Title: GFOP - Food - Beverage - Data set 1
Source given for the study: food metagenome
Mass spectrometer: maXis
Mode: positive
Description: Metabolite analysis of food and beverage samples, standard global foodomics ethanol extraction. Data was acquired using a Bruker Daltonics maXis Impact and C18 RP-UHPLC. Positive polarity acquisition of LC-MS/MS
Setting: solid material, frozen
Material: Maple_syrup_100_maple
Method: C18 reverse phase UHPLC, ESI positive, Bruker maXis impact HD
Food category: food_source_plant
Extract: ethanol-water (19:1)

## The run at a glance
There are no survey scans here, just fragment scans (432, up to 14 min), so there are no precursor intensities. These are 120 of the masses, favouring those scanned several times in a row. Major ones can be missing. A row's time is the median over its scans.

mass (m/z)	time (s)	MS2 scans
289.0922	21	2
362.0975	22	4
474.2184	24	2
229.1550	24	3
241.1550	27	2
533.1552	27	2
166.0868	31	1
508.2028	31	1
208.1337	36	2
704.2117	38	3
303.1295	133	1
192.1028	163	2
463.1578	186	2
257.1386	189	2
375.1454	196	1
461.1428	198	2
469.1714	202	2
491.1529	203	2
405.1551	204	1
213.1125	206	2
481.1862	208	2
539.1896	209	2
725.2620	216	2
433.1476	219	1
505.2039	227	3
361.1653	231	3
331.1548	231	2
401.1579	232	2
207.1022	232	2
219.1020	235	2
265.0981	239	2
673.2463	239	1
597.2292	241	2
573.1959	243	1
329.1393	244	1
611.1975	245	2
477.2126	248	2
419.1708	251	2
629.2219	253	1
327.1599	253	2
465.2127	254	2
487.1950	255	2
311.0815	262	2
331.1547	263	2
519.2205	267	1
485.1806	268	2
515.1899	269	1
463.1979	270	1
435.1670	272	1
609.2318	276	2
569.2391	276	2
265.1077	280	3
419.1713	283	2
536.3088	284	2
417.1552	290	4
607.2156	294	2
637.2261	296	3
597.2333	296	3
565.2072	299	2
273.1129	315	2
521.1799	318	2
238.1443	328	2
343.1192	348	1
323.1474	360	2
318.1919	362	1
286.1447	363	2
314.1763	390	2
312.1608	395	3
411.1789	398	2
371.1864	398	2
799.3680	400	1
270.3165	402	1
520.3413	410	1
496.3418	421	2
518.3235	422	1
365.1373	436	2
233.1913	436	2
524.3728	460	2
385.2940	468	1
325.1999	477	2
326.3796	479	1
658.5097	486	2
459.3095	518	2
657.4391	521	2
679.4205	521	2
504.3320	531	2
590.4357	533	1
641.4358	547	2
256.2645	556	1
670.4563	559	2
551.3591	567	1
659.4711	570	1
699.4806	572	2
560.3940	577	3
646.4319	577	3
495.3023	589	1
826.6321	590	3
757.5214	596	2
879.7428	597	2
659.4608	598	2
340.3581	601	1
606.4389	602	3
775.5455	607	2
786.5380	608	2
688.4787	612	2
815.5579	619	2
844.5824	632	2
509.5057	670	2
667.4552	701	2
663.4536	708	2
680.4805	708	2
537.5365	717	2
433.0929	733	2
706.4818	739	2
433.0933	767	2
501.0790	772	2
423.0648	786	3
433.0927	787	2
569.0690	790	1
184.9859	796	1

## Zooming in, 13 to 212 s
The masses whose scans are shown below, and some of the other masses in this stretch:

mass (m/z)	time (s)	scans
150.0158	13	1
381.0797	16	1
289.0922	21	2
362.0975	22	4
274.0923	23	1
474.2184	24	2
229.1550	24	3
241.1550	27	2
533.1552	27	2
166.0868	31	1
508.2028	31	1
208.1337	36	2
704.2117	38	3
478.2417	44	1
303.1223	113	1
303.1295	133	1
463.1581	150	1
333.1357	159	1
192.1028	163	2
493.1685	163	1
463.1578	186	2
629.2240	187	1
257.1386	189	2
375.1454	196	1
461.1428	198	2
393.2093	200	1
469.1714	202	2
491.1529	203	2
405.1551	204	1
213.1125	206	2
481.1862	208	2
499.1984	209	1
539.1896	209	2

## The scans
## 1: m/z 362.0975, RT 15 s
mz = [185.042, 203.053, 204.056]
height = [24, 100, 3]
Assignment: Formula candidates: C14H17N3NaO7+, score 0.11. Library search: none.

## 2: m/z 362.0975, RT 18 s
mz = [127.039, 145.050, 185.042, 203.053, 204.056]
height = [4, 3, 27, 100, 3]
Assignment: Formula candidates: C14H17N3NaO7+, score 0.19. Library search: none.

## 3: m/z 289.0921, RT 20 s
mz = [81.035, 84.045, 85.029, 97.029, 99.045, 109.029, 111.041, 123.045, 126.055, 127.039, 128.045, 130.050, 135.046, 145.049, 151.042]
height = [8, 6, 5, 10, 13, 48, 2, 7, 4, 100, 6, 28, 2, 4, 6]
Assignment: The ion is C12H17O8+.
Annotated peaks:
127.039 = C6H7O3+
123.045 = C7H7O2+
109.029 = C6H5O2+
99.045 = C5H7O2+
97.029 = C5H5O2+
85.029 = C4H5O2+

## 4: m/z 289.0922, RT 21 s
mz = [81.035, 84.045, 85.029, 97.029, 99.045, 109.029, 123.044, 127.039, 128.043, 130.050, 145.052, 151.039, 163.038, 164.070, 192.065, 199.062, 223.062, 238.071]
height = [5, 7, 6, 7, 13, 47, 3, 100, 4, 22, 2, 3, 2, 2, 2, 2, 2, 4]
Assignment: The ion is C12H17O8+.
Annotated peaks:
127.039 = C6H7O3+
109.029 = C6H5O2+
99.045 = C5H7O2+
97.029 = C5H5O2+
85.029 = C4H5O2+
81.035 = C5H5O+

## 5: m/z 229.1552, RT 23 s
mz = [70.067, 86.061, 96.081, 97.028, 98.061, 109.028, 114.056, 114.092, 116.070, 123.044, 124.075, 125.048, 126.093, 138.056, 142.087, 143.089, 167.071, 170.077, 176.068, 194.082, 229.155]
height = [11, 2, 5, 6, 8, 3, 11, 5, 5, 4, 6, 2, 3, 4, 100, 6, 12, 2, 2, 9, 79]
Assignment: [M]+ of C11H21N2O3; best candidate, uncertain: Tmap, CC(C(=O)N1CCCC1C(=O)[O-])[N+](C)(C)C.
Annotated peaks:
229.155 = C11H21N2O3+ (precursor)
142.087 = C7H12NO2+ loss of C4H9NO
116.070 = C5H10NO2+
114.092 = C6H12NO+
114.056 = C5H8NO2+
98.061 = C5H8NO+
97.028 = C5H5O2+
96.081 = C6H10N+
Ranked candidates:
Tmap, CC(C(=O)N1CCCC1C(=O)[O-])[N+](C)(C)C as [M]+, p=0.65
C[N+](C)(C)CCC(=O)N1CCCC1C(=O)O as [M]+ (in silico), p=0.03
other, p=0.32

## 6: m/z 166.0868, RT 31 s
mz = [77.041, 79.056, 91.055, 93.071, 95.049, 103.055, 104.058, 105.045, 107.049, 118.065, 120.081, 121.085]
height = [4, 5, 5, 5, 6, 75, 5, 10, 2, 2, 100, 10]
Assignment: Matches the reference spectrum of Phenylalanine. Formula C9H11NO2, ion [M+H]+, structure NC(Cc1ccccc1)C(=O)O.
Annotated peaks:
120.081 = C8H10N+ phenylalanine immonium
118.065 = C8H8N+ loss of CH4O2
103.055 = C8H7+ loss of CH5NO2
95.049 = C6H7O+ loss of C3H5NO
93.071 = C7H9+ from *Cc1ccccc1
91.055 = C7H7+ benzyl/tropylium
79.056 = C6H7+ from *c1ccccc1

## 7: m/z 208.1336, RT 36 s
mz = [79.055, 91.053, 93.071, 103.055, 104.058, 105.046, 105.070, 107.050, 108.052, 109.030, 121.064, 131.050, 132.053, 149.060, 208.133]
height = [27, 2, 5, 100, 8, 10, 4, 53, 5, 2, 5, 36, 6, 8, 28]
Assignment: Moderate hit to Phenylalanine betaine, C[N+](C)(C)C(Cc1ccccc1)C(=O)[O-]; C12H17NO2 as [M+H]+. The formula is firmer than the structure.
Annotated peaks:
208.133 = C12H18NO2+ (precursor)
131.050 = C9H7O+
107.050 = C7H7O+
103.055 = C8H7+
79.055 = C6H7+

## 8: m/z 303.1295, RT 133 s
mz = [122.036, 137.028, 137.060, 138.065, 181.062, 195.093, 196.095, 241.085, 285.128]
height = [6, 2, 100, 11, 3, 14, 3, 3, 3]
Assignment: Formula candidates: C10H23O10+, score 0.23. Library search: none.

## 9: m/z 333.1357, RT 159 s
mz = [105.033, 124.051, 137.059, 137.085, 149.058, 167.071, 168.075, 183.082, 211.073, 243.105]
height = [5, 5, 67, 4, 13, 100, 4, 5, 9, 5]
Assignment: Ion formula probably C18H21O6+. This ion alone may not settle the call.
Annotated peaks:
167.071 = C9H11O3+

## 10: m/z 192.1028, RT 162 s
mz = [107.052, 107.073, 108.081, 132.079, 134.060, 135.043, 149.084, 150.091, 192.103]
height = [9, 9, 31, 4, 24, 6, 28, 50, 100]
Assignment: The ion is C11H14NO2+.
Annotated peaks:
192.103 = C11H14NO2+ (precursor)
150.091 = C9H12NO+ loss of C2H2O
149.084 = C9H11NO+•
134.060 = C8H8NO+ loss of C3H6O
108.081 = C7H10N+ loss of C4H4O2
107.073 = C7H9N+•

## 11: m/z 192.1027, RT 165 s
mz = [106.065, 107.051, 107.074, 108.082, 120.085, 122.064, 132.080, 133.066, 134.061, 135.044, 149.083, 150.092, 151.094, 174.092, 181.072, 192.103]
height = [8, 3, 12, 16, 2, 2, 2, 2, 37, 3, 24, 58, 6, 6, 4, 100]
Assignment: The ion is C11H14NO2+.
Annotated peaks:
192.103 = C11H14NO2+ (precursor)
174.092 = C11H12NO+ loss of H2O
150.092 = C9H12NO+ loss of C2H2O
135.044 = C8H7O2+ loss of C3H7N
134.061 = C8H8NO+ loss of C3H6O
108.082 = C7H10N+ loss of C4H4O2
107.074 = C7H9N+•
106.065 = C7H8N+ loss of C4H6O2

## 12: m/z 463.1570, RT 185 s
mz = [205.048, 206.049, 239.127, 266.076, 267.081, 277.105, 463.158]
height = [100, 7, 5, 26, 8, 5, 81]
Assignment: Tentatively COc1cc(C(O)C(CO)Oc2c(OC)cc(C(O)C(O)CO)cc2OC)ccc1O or a related isomer (C21H28O10, [M+Na]+).
Annotated peaks:
463.158 = C21H28NaO10+ (precursor)
277.105 = C13H18NaO5+
239.127 = C11H20NaO4+
205.048 = C9H10NaO4+
Ranked candidates for C21H28O10 [M+Na]+:
COc1cc(C(O)C(CO)Oc2c(OC)cc(C(O)C(O)CO)cc2OC)ccc1O, p=0.48
other, p=0.52

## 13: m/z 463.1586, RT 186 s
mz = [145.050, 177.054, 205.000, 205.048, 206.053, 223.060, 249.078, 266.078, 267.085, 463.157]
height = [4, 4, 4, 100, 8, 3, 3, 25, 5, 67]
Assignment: Tentatively COc1cc(C(O)C(CO)Oc2c(OC)cc(C(O)C(O)CO)cc2OC)ccc1O or a related isomer (C21H28O10, [M+Na]+).
Annotated peaks:
463.157 = C21H28NaO10+ (precursor)
267.085 = C11H16NaO6+
266.078 = C11H15NaO6+•
205.048 = C9H10NaO4+
Ranked candidates for C21H28O10 [M+Na]+:
COc1cc(C(O)C(CO)Oc2c(OC)cc(C(O)C(O)CO)cc2OC)ccc1O, p=0.47
other, p=0.53

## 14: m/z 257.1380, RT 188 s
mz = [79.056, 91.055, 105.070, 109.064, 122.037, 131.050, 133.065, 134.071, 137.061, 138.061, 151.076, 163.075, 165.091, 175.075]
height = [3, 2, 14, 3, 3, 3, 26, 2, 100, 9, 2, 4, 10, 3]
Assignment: Ion C13H21O5+, likely [M+H]+ of C13H20O5; structure open.
Annotated peaks:
137.061 = C8H9O2+
133.065 = C9H9O+
105.070 = C8H9+
Ranked candidates for C13H20O5 [M+H]+:
2-[4-(3-Hydroxypropyl)-2-methoxyphenoxy]-1,3-propanediol, COc1cc(CCCO)ccc1OC(CO)CO, p=0.50
other, p=0.50

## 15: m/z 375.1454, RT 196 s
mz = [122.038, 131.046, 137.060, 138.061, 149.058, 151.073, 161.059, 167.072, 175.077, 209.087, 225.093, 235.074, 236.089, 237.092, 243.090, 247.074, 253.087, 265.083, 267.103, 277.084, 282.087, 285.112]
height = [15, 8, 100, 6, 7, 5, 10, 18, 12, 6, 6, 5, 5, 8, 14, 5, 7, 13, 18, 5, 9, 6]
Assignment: Ion C20H23O7+, likely [M+H]+ of C20H22O7; structure open. A better scan would help confirm this.
Annotated peaks:
267.103 = C17H15O3+
253.087 = C16H13O3+
237.092 = C16H13O2+
225.093 = C15H13O2+
175.077 = C11H11O2+
167.072 = C9H11O3+
137.060 = C8H9O2+
122.038 = C7H6O2+•

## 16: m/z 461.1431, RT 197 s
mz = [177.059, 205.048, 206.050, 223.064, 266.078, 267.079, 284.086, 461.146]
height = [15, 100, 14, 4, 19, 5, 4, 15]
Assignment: Ion C21H26NaO10+, likely [M+Na]+ of C21H26O10; structure open.
Annotated peaks:
461.146 = C21H26NaO10+ (precursor)
266.078 = C11H15NaO6+•
205.048 = C9H10NaO4+
Ranked candidates for C21H26O10 [M+Na]+:
COc1cc(C(=O)C(CO)Oc2c(OC)cc(C(O)C(O)CO)cc2OC)ccc1O (in silico), p=0.13
other, p=0.87

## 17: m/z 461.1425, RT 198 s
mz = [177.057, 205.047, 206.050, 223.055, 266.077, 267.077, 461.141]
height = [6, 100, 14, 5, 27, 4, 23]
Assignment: Ion C21H26NaO10+, likely [M+Na]+ of C21H26O10; structure open.
Annotated peaks:
461.141 = C21H26NaO10+ (precursor)
266.077 = C11H15NaO6+•
205.047 = C9H10NaO4+
Ranked candidates for C21H26O10 [M+Na]+:
COc1cc(C(=O)C(CO)Oc2c(OC)cc(C(O)C(O)CO)cc2OC)ccc1O (in silico), p=0.23
other, p=0.77

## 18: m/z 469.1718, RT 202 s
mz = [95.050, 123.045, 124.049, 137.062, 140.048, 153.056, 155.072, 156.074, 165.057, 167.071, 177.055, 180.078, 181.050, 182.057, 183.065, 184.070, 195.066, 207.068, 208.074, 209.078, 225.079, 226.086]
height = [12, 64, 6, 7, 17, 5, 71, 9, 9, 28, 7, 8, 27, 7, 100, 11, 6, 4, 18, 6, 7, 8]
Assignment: The ion is C22H29O11+.
Annotated peaks:
208.074 = C11H12O4+•
195.066 = C10H11O4+
181.050 = C9H9O4+
177.055 = C10H9O3+
167.071 = C9H11O3+
155.072 = C8H11O3+
153.056 = C8H9O3+
140.048 = C7H8O3+•
123.045 = C7H7O2+
95.050 = C6H7O+

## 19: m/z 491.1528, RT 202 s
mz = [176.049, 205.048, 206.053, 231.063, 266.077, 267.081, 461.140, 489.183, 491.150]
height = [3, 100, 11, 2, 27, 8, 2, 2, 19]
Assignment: Ion C22H28NaO11+, likely [M+Na]+ of C22H28O11; structure open.
Annotated peaks:
491.150 = C22H28NaO11+ (precursor)
266.077 = C11H15NaO6+•
205.048 = C9H10NaO4+
Ranked candidates for C22H28O11 [M+Na]+:
COc1cc(C(=O)C(CO)Oc2c(OC)cc(C(O)C(O)CO)cc2OC)cc(OC)c1O (in silico), p=0.19
other, p=0.81

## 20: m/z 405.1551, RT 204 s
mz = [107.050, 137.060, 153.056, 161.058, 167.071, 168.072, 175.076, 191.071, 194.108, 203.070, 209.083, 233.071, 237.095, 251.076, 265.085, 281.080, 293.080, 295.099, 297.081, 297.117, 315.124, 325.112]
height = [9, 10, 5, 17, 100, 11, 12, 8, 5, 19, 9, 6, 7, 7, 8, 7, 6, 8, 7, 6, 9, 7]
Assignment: By mass alone: 153.056 C8H9O3+, 107.050 C7H7O+. No formula scored well. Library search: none.

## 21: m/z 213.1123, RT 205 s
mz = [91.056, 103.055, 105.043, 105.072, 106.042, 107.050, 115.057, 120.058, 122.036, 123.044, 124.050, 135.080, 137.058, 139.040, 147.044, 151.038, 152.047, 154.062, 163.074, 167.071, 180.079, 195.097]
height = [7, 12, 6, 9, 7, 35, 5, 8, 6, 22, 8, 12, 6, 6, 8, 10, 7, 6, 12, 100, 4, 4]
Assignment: Losses from the precursor: C2H6O to 167.071. By mass alone: 154.062 C6H8N3O2+, 139.040 C7H7O3+, 107.050 C7H7O+. Formula candidates: C11H17O4+, score 0.25. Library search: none.

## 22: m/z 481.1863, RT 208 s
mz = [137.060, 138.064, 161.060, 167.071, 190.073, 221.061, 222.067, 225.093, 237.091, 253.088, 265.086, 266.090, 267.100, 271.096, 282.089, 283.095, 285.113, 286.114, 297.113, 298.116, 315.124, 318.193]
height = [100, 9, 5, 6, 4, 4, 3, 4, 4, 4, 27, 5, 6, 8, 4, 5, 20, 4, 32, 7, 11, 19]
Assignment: Ion formula probably C27H29O8+.
Annotated peaks:
315.124 = C18H19O5+
297.113 = C18H17O4+
285.113 = C17H17O4+
265.086 = C17H13O3+
253.088 = C16H13O3+
167.071 = C9H11O3+
161.060 = C10H9O2+
137.060 = C8H9O2+

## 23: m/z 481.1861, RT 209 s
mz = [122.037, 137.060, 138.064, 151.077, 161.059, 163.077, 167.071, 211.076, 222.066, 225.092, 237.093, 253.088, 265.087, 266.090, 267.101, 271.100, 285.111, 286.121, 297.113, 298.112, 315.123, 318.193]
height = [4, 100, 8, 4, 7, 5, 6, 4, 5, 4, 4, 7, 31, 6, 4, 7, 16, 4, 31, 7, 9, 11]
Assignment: Ion formula probably C27H29O8+.
Annotated peaks:
315.123 = C18H19O5+
297.113 = C18H17O4+
265.087 = C17H13O3+
253.088 = C16H13O3+
225.092 = C15H13O2+
211.076 = C14H11O2+
167.071 = C9H11O3+
163.077 = C10H11O2+
137.060 = C8H9O2+

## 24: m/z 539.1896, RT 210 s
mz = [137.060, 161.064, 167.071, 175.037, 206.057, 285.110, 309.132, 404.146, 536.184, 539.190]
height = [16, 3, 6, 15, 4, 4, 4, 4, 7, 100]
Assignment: Ion formula probably C27H32NaO10+.
Annotated peaks:
539.190 = C27H32NaO10+ (precursor)
404.146 = C19H25NaO8+•
309.132 = C14H22NaO6+
285.110 = C15H18NaO4+
206.057 = C9H11NaO4+•
175.037 = C8H8NaO3+
167.071 = C9H11O3+
137.060 = C8H9O2+

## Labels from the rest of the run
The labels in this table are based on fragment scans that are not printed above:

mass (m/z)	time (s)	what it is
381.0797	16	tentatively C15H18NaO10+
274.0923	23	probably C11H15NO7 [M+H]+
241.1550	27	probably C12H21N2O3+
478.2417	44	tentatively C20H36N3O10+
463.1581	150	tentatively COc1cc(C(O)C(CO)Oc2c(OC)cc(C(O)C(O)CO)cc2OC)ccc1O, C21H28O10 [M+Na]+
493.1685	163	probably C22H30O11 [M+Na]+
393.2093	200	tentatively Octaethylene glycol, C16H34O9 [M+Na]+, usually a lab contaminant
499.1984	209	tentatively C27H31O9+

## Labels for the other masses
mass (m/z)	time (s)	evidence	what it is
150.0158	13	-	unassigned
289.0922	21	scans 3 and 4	C12H17O8+
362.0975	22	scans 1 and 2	unassigned
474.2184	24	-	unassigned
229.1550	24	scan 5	tentatively Tmap, C11H21N2O3 [M]+
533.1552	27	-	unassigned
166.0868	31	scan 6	putatively Phenylalanine, C9H11NO2 [M+H]+
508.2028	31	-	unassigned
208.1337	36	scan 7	tentatively Phenylalanine betaine or an isomer, C12H17NO2 [M+H]+
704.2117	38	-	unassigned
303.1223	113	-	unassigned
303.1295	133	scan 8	unassigned
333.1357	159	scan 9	tentatively C18H21O6+
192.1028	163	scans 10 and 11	C11H14NO2+
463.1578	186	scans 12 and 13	tentatively COc1cc(C(O)C(CO)Oc2c(OC)cc(C(O)C(O)CO)cc2OC)ccc1O or an isomer, C21H28O10 [M+Na]+
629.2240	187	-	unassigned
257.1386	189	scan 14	probably C13H20O5 [M+H]+
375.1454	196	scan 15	probably C20H22O7 [M+H]+
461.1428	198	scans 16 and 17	probably C21H26O10 [M+Na]+
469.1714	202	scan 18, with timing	probably [M+H]+ of the molecule that gives 491.1529 (C22H28O11)
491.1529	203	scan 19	probably C22H28O11 [M+Na]+
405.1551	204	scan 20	unassigned
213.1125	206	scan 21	unassigned
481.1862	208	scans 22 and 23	tentatively C27H29O8+
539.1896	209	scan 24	tentatively C27H32NaO10+

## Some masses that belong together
- At 203 s, 2 masses probably come from one molecule, C22H28O11: 491.1529 [M+Na]+ and 469.1714 [M+H]+.